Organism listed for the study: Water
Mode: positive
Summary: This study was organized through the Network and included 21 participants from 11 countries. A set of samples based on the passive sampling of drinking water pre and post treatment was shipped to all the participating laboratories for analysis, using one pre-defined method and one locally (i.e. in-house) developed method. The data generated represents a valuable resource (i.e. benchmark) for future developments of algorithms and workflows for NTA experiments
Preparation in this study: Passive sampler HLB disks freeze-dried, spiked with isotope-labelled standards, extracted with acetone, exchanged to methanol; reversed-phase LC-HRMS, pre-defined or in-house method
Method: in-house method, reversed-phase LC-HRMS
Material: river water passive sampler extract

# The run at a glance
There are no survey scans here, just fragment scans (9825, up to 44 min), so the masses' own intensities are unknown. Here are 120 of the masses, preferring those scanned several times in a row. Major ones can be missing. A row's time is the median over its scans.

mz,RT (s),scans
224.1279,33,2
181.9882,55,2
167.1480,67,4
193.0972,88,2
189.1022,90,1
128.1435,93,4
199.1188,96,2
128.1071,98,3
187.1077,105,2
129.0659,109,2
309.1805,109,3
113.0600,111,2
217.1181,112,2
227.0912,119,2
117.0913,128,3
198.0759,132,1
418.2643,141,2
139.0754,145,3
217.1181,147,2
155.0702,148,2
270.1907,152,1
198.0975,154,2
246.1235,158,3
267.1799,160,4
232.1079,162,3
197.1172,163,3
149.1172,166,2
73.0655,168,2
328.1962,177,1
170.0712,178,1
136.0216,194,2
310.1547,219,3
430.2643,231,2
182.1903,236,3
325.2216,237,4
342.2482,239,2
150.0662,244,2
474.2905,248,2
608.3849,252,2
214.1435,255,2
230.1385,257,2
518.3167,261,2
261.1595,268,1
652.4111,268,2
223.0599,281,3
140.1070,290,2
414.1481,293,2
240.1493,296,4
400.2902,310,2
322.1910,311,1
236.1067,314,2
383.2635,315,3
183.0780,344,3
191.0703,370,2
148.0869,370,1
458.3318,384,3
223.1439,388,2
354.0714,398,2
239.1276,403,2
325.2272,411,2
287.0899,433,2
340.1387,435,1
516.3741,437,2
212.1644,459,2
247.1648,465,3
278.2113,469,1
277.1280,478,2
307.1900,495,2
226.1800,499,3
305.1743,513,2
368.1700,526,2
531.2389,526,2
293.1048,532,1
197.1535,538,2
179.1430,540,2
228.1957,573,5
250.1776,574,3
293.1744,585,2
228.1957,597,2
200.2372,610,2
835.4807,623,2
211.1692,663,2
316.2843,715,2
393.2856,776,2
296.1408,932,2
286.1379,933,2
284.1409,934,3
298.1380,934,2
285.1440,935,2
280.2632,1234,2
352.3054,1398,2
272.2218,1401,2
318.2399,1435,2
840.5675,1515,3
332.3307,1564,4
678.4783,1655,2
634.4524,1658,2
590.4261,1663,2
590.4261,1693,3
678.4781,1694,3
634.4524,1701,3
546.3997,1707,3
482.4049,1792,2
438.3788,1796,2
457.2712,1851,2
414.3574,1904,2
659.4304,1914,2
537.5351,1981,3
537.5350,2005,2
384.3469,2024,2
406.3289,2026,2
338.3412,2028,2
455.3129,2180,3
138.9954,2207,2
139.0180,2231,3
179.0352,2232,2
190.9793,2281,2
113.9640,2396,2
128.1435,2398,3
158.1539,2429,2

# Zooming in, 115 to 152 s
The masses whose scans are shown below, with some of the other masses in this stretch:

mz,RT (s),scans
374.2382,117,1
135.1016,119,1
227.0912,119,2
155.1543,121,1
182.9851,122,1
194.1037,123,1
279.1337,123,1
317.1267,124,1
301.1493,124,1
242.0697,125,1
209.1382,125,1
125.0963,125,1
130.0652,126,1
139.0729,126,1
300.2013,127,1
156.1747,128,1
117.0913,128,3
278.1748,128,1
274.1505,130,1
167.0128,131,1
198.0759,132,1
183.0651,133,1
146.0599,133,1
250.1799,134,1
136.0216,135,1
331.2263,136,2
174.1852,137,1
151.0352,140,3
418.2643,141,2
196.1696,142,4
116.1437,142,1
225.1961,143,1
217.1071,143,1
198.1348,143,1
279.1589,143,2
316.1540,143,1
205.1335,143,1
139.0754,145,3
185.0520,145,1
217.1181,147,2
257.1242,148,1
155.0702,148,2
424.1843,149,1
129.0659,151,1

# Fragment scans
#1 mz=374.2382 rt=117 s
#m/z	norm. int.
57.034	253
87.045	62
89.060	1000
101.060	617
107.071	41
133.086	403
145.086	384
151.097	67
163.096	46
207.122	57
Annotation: [M+NH4]+ of C15H32O9; a weak lead is 1,3-bis[2-[2-(2-hydroxyethoxy)ethoxy]ethoxy]propan-2-ol, OCCOCCOCCOCC(O)COCCOCCOCCO or something close to it. Likely class: Glycerolipids.
Peak formulas, by exact mass: 57.034 = C3H5O+; 87.045 = C4H7O2+; 89.060 = C4H9O2+; 101.060 = C5H9O2+; 107.071 = C4H11O3+; 133.086 = C6H13O3+; 145.086 = C7H13O3+; 151.097 = C6H15O4+; 163.096 = C7H15O4+
Structure candidates for C15H32O9 [M+NH4]+, most likely first: 1,3-bis[2-[2-(2-hydroxyethoxy)ethoxy]ethoxy]propan-2-ol, OCCOCCOCCOCC(O)COCCOCCOCCO: 0.32; OCCOCCOCC(COCCOCCO)OCCOCCO: 0.07; OCCOCCOCCOCCOCCOCCOCC(O)CO: 0.04; none of these: 0.57

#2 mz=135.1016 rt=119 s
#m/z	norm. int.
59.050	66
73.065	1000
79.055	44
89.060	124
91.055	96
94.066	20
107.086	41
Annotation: Likely 2-(2-Ethoxyethoxy)ethanol, CCOCCOCCO (C6H14O3, [M+H]+). Likely class: Organooxygen compounds.
Peak formulas, by exact mass: 59.050 = C3H7O+; 73.065 = C4H9O+ from *CCOCC; 89.060 = C4H9O2+
Structure candidates for C6H14O3 [M+H]+, most likely first: 2-(2-Ethoxyethoxy)ethanol, CCOCCOCCO: 0.80; none of these: 0.20

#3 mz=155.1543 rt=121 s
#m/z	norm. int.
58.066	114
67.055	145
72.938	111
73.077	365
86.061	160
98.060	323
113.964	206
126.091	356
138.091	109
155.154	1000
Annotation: Tentative composition C9H19N2+. This ion alone may not settle the call.

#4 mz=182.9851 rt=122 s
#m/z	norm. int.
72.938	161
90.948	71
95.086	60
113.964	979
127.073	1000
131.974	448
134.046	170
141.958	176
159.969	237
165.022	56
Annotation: Likely inorganic or metal-containing ion.

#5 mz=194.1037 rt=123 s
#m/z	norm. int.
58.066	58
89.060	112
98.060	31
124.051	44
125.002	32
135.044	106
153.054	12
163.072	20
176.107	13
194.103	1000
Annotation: Tentative composition C8H12N5O+. The call may need more than this one scan.

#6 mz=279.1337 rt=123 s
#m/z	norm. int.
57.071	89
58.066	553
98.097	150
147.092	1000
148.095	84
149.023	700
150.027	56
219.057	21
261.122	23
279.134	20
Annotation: Likely alpha-ribazole, Cc1cc2ncn(C3OC(CO)C(O)C3O)c2cc1C (C14H18N2O4, [M+H]+). Likely class: Nucleoside and nucleotide analogues.
Peak formulas, by exact mass: 57.071 = C4H9+; 58.066 = C3H8N+; 98.097 = C6H12N+; 147.092 = C9H11N2+ from *n1cnc2cc(C)c(C)cc21; 149.023 = C8H5O3+; 279.134 = precursor
Structure candidates for C14H18N2O4 [M+H]+, most likely first: alpha-ribazole, Cc1cc2ncn(C3OC(CO)C(O)C3O)c2cc1C: 0.76; none of these: 0.24

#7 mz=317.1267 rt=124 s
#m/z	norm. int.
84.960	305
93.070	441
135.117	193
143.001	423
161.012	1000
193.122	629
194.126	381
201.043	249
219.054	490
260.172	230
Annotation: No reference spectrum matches. No confident formula. By mass alone: 135.117 C10H15+, 93.070 C7H9+.

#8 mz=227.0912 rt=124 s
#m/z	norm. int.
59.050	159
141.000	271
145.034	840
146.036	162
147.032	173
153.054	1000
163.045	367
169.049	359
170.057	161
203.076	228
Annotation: Likely formula C11H14O5 ([M+H]+, ion C11H15O5+).

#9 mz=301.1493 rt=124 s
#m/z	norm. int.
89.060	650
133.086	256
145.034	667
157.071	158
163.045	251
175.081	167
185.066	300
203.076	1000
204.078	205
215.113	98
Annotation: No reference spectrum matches. No confident formula. By mass alone: 133.086 C6H13O3+, 89.060 C4H9O2+.

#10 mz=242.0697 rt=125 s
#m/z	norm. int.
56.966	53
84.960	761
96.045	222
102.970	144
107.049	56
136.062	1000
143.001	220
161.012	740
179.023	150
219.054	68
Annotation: Probably not a sample metabolite as such: calcium adduct ion, CaC9H16NO4+.

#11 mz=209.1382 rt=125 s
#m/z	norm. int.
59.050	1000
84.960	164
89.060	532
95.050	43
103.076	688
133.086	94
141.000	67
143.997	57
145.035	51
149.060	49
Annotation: [M+H]+ of C9H20O5; a weak lead is COCCOCCOCCOCCO or something close to it. A better scan would help confirm this.
Peak formulas, by exact mass: 59.050 = C3H7O+; 89.060 = C4H9O2+; 95.050 = C6H7O+; 103.076 = C5H11O2+; 133.086 = C6H13O3+
Structure candidates for C9H20O5 [M+H]+, most likely first: COCCOCCOCCOCCO: 0.38; none of these: 0.62

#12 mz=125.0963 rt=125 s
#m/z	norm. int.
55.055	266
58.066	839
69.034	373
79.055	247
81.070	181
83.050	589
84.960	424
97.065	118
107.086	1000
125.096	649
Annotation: Likely formula C8H12O ([M+H]+, ion C8H13O+).
Peak formulas, by exact mass: 55.055 = C4H7+; 69.034 = C4H5O+; 79.055 = C6H7+; 81.070 = C6H9+; 83.050 = C5H7O+; 97.065 = C6H9O+; 107.086 = C8H11+; 125.096 = precursor
Structure candidates for C8H12O [M+H]+, most likely first: 3,6-dimethylcyclohex-3-en-1-one, CC1=CCC(C)C(=O)C1: 0.09; 4,5-dimethylcyclohex-3-en-1-one, CC1=CCC(=O)CC1C: 0.04; 3,5-Dimethyl-2-cyclohexen-1-one, CC1=CC(=O)CC(C)C1: 0.03; none of these: 0.84

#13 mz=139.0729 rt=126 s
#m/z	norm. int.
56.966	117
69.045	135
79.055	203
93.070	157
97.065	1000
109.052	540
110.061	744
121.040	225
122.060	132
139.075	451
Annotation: The ion is C6H12NaO2+. This ion alone may not settle the call.

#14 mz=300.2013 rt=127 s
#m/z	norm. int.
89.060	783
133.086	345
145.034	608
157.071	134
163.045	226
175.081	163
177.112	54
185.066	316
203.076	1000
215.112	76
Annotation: The ion is C12H30NO7+. A better scan would help confirm this.

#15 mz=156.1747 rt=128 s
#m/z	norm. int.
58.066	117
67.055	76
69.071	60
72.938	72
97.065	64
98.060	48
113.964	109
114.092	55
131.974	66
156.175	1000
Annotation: The ion is C10H22N+.

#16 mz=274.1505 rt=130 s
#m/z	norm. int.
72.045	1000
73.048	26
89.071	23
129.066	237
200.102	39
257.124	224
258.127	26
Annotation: Tentative composition C10H20N5O4+.
Peak formulas, by exact mass: 72.045 = C3H6NO+; 129.066 = C5H9N2O2+; 257.124 = C10H17N4O4+
Structure candidates for C10H16N4O4 [M+NH4]+, most likely first: CN1C(=O)N(C)C2OC3C(OC21)N(C)C(=O)N3C (in silico): 0.14; none of these: 0.86

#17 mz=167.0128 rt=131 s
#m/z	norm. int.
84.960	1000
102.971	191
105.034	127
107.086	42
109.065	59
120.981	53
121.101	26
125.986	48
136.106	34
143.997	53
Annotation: Likely inorganic or metal-containing ion.

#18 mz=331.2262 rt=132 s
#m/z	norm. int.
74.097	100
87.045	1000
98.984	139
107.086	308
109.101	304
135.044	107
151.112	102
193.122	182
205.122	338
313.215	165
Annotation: Likely formula C21H30O3 ([M+H]+, ion C21H31O3+).
Peak formulas, by exact mass: 87.045 = C4H7O2+; 107.086 = C8H11+; 109.101 = C8H13+; 135.044 = C8H7O2+; 151.112 = C10H15O+; 193.122 = C12H17O2+; 205.122 = C13H17O2+

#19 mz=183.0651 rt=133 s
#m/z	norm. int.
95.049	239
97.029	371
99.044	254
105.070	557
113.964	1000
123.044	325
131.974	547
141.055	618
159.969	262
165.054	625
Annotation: Likely formula C9H10O4 ([M+H]+, ion C9H11O4+).
Peak formulas, by exact mass: 95.049 = C6H7O+; 97.029 = C5H5O2+; 99.044 = C5H7O2+; 105.070 = C8H9+; 123.044 = C7H7O2+; 141.055 = C7H9O3+; 165.054 = C9H9O3+

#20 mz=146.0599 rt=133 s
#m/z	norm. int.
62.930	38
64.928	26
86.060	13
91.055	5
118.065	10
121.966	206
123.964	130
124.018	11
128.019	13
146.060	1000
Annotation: Tentative composition C9H8NO+. This ion alone may not settle the call.

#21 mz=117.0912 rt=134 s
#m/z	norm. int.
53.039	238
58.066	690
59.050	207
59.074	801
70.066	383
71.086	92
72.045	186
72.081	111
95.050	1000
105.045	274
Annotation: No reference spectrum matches. No confident formula. By mass alone: 72.081 C4H10N+.

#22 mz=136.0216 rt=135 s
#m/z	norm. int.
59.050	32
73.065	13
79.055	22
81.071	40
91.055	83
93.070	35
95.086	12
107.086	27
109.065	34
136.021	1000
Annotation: Tentative composition C7H6NS+. The call may need more than this one scan.

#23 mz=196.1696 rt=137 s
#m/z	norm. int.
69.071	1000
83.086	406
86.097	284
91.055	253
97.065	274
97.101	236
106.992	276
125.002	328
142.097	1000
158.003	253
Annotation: Tentative composition C12H22NO+.
Peak formulas, by exact mass: 69.071 = C5H9+; 83.086 = C6H11+; 86.097 = C5H12N+; 91.055 = C7H7+; 97.065 = C6H9O+; 97.101 = C7H13+

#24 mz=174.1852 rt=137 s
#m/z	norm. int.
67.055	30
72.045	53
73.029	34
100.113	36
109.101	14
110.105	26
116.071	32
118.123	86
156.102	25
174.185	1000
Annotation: Likely formula C10H23NO ([M+H]+, ion C10H24NO+).

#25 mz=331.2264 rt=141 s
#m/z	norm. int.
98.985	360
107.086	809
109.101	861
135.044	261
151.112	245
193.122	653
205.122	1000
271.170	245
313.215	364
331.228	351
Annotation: The ion is C21H31O3+.
Peak formulas, by exact mass: 107.086 = C8H11+; 109.101 = C8H13+; 135.044 = C8H7O2+; 151.112 = C10H15O+; 193.122 = C12H17O2+; 205.122 = C13H17O2+; 271.170 = C18H23O2+; 331.228 = precursor

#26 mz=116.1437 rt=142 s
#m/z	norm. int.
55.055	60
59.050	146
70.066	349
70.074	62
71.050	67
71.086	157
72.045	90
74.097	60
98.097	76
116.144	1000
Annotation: Tentative composition C7H18N+. The call may need more than this one scan.

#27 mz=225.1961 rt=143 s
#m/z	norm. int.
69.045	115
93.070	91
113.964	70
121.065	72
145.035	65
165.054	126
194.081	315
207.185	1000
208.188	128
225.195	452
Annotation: Likely formula C13H24N2O ([M+H]+, ion C13H25N2O+).
Peak formulas, by exact mass: 69.045 = C3H5N2+; 93.070 = C7H9+; 121.065 = C8H9O+; 207.185 = C13H23N2+; 225.195 = precursor
Structure candidates for C13H24N2O [M+H]+, most likely first: 1-(1H-imidazol-2-yl)decan-1-ol, CCCCCCCCCC(O)c1ncc[nH]1: 0.33; CCCCCCCCCC(O)c1cnc[nH]1 (in silico): 0.03; none of these: 0.64

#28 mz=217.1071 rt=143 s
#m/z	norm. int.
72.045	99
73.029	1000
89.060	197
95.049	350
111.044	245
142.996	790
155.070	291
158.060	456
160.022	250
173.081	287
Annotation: Tentative composition C10H17O5+.
Peak formulas, by exact mass: 73.029 = C3H5O2+; 89.060 = C4H9O2+; 95.049 = C6H7O+; 111.044 = C6H7O2+; 155.070 = C8H11O3+; 173.081 = C8H13O4+
Structure candidates for C10H16O5 [M+H]+, most likely first: Lactone G (AA-DEG), O=C1CCCCC(=O)OCCOCCO1: 0.24; none of these: 0.76

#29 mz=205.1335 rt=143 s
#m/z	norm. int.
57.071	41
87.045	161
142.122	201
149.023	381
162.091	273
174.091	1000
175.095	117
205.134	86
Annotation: Likely 5-MeO-NMT, CNCCc1c[nH]c2ccc(OC)cc12 (C12H16N2O, [M+H]+). Likely class: Indoles and derivatives.
Peak formulas, by exact mass: 57.071 = C4H9+; 162.091 = C10H12NO+; 174.091 = C11H12NO+; 205.134 = precursor
Structure candidates for C12H16N2O [M+H]+, most likely first: 5-MeO-NMT, CNCCc1c[nH]c2ccc(OC)cc12: 0.78; none of these: 0.22

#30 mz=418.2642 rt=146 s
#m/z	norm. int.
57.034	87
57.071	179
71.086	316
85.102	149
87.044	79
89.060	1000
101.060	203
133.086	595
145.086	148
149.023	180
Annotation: Likely formula C17H36O10 ([M+NH4]+, ion C17H40NO10+). Likely class: Glycerolipids.
Peak formulas, by exact mass: 57.034 = C3H5O+; 57.071 = C4H9+; 71.086 = C5H11+; 85.102 = C6H13+; 87.044 = C4H7O2+; 89.060 = C4H9O2+; 101.060 = C5H9O2+; 133.086 = C6H13O3+; 145.086 = C7H13O3+; 149.023 = C8H5O3+
Structure candidates for C17H36O10 [M+NH4]+, most likely first: OCCOCCOCCOCCOCCOCC(O)COCCOCCO (in silico): 0.08; OCCOCCOCCOCCOCC(O)COCCOCCOCCO (in silico): 0.07; none of these: 0.85

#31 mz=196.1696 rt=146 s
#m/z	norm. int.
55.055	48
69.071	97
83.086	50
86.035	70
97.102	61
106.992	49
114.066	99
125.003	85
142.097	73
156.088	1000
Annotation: Tentative composition C12H22NO+. A better scan would help confirm this. Some main peaks are unassigned, so the spectrum may be mixed.

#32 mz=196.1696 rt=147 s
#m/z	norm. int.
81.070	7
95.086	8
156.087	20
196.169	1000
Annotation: Tentative composition C12H22NO+.

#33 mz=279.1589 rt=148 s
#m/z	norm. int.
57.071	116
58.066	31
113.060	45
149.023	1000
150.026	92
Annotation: Likely formula C16H22O4 ([M+H]+, ion C16H23O4+). Likely class: Benzene and substituted derivatives.
Peak formulas, by exact mass: 57.071 = C4H9+; 113.060 = C6H9O2+; 149.023 = C8H5O3+

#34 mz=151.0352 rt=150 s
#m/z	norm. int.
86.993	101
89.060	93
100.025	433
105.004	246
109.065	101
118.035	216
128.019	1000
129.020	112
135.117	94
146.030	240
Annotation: Probably not a sample metabolite as such: magnesium adduct ion, MgC5H7N2O2+.

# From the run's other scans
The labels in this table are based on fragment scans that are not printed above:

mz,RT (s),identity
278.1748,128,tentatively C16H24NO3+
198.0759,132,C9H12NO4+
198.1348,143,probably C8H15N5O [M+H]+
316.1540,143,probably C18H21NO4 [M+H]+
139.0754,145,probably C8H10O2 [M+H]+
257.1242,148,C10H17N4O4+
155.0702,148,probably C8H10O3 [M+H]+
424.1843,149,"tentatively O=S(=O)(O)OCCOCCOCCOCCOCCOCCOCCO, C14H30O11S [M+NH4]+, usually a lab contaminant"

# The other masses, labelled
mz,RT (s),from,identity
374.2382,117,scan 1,"tentatively 1,3-bis[2-[2-(2-hydroxyethoxy)ethoxy]ethoxy]propan-2-ol or an isomer, C15H32O9 [M+NH4]+, usually a lab contaminant"
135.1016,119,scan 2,"likely 2-(2-Ethoxyethoxy)ethanol, C6H14O3 [M+H]+, usually a lab contaminant"
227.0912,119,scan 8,probably C11H14O5 [M+H]+
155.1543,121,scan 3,tentatively C9H19N2+
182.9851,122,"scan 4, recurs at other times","probably an inorganic or metal-containing ion (perhaps background, or a peak's tail)"
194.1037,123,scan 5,tentatively C8H12N5O+
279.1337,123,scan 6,"likely alpha-ribazole, C14H18N2O4 [M+H]+"
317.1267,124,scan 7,no label
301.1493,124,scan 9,no label
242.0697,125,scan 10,probably a calcium adduct ion
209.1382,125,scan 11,"tentatively COCCOCCOCCOCCO or an isomer, C9H20O5 [M+H]+, usually a lab contaminant"
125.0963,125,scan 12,probably C8H12O [M+H]+
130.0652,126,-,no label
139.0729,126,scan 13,probably C6H12NaO2+
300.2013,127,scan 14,probably C12H30NO7+
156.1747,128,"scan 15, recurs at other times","probably C10H22N+ (perhaps background, or a peak's tail)"
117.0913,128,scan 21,no label
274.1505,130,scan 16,tentatively C10H20N5O4+
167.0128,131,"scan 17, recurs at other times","probably an inorganic or metal-containing ion (perhaps background, or a peak's tail)"
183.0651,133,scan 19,probably C9H10O4 [M+H]+
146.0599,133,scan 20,tentatively C9H8NO+
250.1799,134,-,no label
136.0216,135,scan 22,tentatively C7H6NS+
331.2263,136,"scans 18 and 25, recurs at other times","probably C21H30O3 [M+H]+ (perhaps background, or a peak's tail)"
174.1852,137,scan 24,probably C10H23NO [M+H]+
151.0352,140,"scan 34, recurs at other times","probably a magnesium adduct ion (perhaps background, or a peak's tail)"
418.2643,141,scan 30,"probably C17H36O10 [M+NH4]+, in a PEG-type series, so probably a contaminant"
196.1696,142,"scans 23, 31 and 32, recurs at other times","tentatively C12H22NO+ (perhaps background, or a peak's tail)"
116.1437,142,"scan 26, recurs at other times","tentatively C7H18N+ (perhaps background, or a peak's tail)"
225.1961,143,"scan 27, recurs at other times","probably C13H24N2O [M+H]+ (perhaps background, or a peak's tail)"
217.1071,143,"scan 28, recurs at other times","tentatively C10H17O5+ (perhaps background, or a peak's tail)"
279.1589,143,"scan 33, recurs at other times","probably C16H22O4 [M+H]+ (perhaps background, or a peak's tail)"
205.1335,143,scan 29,"likely 5-MeO-NMT, C12H16N2O [M+H]+"
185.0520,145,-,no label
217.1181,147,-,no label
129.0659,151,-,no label